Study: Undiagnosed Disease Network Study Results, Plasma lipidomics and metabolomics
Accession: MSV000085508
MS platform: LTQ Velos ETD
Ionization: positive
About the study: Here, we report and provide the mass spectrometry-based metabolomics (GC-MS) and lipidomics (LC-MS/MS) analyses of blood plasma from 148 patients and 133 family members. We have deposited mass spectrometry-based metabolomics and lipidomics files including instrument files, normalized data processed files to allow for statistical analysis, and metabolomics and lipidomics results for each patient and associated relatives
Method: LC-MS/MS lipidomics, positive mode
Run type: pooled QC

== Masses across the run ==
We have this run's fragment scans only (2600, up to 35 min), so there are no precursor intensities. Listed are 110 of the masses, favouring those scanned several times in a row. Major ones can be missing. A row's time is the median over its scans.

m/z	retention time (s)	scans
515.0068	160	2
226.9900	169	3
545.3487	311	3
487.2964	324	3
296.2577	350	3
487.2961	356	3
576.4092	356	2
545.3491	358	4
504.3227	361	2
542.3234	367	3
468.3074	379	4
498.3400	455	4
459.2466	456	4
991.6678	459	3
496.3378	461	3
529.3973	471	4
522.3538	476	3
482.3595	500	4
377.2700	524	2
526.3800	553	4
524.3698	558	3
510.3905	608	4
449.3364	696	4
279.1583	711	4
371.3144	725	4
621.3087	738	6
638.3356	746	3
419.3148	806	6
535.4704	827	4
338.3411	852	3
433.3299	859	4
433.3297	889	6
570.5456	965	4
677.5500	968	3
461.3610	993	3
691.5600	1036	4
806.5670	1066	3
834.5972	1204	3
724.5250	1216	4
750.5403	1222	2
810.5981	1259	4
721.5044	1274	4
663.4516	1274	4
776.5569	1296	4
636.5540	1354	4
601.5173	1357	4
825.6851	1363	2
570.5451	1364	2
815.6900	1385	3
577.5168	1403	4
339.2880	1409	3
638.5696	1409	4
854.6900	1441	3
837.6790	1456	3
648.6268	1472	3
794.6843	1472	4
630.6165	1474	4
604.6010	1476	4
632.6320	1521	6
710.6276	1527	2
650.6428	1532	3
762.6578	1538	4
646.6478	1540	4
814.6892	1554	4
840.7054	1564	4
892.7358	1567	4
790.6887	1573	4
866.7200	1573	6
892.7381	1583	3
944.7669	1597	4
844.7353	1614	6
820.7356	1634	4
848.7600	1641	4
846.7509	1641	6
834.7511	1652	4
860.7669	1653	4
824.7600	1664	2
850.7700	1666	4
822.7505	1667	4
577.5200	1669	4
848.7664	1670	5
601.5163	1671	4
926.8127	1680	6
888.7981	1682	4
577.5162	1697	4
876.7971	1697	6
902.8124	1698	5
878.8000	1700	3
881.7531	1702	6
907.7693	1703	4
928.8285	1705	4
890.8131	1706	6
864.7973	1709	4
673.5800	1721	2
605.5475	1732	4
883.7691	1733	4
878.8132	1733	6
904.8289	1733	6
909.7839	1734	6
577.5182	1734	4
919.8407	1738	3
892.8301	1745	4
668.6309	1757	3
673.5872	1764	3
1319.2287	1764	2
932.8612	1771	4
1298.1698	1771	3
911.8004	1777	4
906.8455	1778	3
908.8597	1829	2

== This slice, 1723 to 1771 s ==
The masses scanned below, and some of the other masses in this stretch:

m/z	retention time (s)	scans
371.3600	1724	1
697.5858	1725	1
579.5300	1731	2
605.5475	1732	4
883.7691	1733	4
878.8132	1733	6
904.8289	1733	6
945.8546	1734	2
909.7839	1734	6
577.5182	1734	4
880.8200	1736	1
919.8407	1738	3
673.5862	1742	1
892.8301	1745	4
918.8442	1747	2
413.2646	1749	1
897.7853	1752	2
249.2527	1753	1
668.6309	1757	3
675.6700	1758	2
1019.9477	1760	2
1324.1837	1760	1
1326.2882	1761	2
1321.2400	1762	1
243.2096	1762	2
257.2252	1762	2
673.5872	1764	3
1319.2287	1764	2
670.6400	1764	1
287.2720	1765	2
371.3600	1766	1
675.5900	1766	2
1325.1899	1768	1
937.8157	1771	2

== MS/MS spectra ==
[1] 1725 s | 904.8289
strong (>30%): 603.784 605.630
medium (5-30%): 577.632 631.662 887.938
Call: Ion formula probably C57H110NO6+. This scan alone may not settle the call.

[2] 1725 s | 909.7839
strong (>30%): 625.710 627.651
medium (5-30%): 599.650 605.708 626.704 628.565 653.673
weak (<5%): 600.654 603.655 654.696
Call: Ion formula C57H106NaO6+; adduct and structure open. This scan alone may not settle the call.

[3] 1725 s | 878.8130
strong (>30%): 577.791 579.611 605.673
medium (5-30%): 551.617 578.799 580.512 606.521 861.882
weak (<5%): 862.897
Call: Ion formula probably C55H108NO6+.

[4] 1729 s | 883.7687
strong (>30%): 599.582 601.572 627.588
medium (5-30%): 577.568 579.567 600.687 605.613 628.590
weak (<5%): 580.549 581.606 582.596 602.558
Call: Likely formula C55H104O6 ([M+Na]+, ion C55H104NaO6+). This scan alone may not settle the call.
Annotated peaks:
- 579.567 C38H75O3+
- 601.572 C37H77O5+
- 627.588 C39H79O5+

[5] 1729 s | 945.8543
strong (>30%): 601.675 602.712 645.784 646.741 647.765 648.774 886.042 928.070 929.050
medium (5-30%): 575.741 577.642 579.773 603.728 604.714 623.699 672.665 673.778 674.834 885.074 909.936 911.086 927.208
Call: Ion formula probably C59H113N2O6+. Another ion of the same compound would help confirm this.

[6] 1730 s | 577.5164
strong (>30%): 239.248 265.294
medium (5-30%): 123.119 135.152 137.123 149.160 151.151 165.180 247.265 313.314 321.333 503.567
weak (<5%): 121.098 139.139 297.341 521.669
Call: Ion formula C37H69O4+; adduct and structure open. This scan alone may not settle the call.

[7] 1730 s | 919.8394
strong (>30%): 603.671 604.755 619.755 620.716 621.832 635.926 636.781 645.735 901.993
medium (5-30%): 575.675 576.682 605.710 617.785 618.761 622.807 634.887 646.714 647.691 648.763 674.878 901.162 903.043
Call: Ion formula probably C57H111N2O6+. Another ion of the same compound would help confirm this.

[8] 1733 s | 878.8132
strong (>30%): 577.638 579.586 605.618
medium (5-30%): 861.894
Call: Comes out with scan 4, and the two masses fit one molecule, C55H104O6, as [M+Na]+ there and [M+NH4]+ here. That would make the ion C55H108NO6+.

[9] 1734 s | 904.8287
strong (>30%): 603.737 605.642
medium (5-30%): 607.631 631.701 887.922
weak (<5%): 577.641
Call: Ion formula probably C57H110NO6+. This scan alone may not settle the call.

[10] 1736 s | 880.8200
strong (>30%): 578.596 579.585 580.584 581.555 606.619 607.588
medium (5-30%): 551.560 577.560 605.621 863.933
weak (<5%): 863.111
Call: Ion formula probably C55H108NO6+. The selected precursor is its M+2 isotope peak.

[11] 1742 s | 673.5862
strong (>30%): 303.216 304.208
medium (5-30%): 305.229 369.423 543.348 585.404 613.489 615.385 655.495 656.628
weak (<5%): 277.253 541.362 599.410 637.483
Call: Ion formula probably C45H78NaO2+. This scan alone may not settle the call.

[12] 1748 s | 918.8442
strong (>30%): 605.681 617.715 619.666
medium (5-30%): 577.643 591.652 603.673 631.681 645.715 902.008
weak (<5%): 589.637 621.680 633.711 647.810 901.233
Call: Ion formula probably C58H112NO6+.

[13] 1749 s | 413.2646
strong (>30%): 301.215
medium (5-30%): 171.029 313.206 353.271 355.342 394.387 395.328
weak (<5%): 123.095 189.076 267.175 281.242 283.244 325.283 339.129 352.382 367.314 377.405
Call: Ion formula probably C24H38NaO4+. This scan alone may not settle the call.
Annotated peaks:
- 301.215 C20H29O2+

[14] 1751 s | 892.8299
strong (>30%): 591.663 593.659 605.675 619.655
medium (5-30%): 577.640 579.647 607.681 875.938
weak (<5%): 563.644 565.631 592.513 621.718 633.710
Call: Ion formula C56H110NO6+; adduct and structure open. This scan alone may not settle the call.

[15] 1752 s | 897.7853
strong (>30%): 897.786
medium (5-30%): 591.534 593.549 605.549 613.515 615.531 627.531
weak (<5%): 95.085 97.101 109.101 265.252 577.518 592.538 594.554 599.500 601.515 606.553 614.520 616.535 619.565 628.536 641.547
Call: Likely formula C56H106O6 ([M+Na]+, ion C56H106NaO6+).
Annotated peaks:
- 95.085 C7H11+
- 97.101 C7H13+
- 109.101 C8H13+
- 265.252 C18H33O+
- 577.518 C37H69O4+
- 591.534 C38H71O4+
- 599.500 C37H68NaO4+
- 613.515 C38H70NaO4+
- 627.531 C39H72NaO4+
- 641.547 C40H74NaO4+
- 897.786 C56H106NaO6+ precursor

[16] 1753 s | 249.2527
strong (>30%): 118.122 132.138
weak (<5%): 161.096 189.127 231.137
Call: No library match. No confident formula. Low-mass fragments fit 132.138 C7H18NO+, 118.122 C6H16NO+.

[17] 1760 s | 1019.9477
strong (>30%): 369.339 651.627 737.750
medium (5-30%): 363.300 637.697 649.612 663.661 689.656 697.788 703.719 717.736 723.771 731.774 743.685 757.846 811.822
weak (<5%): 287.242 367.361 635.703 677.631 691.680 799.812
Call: Ion formula probably C72H123O2+. This scan alone may not settle the call. Much of the strong signal is not assigned to this ion.

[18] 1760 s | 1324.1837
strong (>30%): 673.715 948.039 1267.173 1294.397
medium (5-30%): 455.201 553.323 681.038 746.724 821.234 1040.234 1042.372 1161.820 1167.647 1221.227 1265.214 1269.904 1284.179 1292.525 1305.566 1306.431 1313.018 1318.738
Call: Ion formula probably C90H156NaO4+. Another ion of the same compound would help confirm this.

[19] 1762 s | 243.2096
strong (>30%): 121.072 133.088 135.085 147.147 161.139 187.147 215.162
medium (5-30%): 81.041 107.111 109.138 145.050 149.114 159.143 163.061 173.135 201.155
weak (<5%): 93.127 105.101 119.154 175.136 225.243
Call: Ion formula C18H27+; adduct and structure open. This scan alone may not settle the call. Much of the strong signal is not assigned to this ion.

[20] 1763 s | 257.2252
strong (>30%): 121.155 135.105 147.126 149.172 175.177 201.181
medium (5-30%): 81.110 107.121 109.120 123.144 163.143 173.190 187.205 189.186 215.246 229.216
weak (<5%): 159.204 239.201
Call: Ion formula C19H29+; adduct and structure open. This scan alone may not settle the call. Much of the strong signal is not assigned to this ion.

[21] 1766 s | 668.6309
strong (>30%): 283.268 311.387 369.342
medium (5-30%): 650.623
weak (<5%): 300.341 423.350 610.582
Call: Ion formula probably C45H82NO2+. This scan alone may not settle the call.

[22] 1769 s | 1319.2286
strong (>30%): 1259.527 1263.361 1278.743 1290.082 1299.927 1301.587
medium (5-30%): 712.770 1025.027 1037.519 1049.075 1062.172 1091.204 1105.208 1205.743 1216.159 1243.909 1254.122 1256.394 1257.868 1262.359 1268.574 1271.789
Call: Ion formula probably C90H160NO4+. Another ion of the same compound would help confirm this.

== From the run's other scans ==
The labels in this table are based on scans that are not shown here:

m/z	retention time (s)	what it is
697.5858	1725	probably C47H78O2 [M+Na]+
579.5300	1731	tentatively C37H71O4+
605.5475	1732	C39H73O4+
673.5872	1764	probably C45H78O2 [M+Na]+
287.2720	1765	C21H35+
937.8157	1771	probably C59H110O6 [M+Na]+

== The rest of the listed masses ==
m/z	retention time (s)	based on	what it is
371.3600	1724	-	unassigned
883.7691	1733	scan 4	probably C55H104O6 [M+Na]+
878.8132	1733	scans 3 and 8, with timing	probably [M+NH4]+ of the molecule that gives 883.7691 (C55H104O6)
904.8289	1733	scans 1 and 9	tentatively C57H110NO6+
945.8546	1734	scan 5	tentatively C59H113N2O6+
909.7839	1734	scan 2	probably C57H106NaO6+
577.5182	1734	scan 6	probably C37H69O4+
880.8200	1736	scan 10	perhaps an isotope peak of C55H108NO6+
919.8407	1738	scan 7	tentatively C57H111N2O6+
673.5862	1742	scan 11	tentatively C45H78NaO2+
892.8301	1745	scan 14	probably C56H110NO6+
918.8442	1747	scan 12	tentatively C58H112NO6+
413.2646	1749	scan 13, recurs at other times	tentatively C24H38NaO4+ (perhaps background, or a peak's tail)
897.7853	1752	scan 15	probably C56H106O6 [M+Na]+
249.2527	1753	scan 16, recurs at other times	unassigned (perhaps background, or a peak's tail)
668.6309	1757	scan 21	tentatively C45H82NO2+
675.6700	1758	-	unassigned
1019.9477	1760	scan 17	tentatively C72H123O2+ (the spectrum may be mixed)
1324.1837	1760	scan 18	tentatively C90H156NaO4+
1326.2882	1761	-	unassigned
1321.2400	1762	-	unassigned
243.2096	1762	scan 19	probably C18H27+ (the spectrum may be mixed)
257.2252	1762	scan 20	probably C19H29+ (the spectrum may be mixed)
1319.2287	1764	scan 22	tentatively C90H160NO4+
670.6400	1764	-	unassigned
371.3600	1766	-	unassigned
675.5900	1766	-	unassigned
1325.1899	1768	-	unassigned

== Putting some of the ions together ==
- At 1733 s, 2 masses probably come from one molecule, C55H104O6: 883.7691 [M+Na]+ and 878.8132 [M+NH4]+.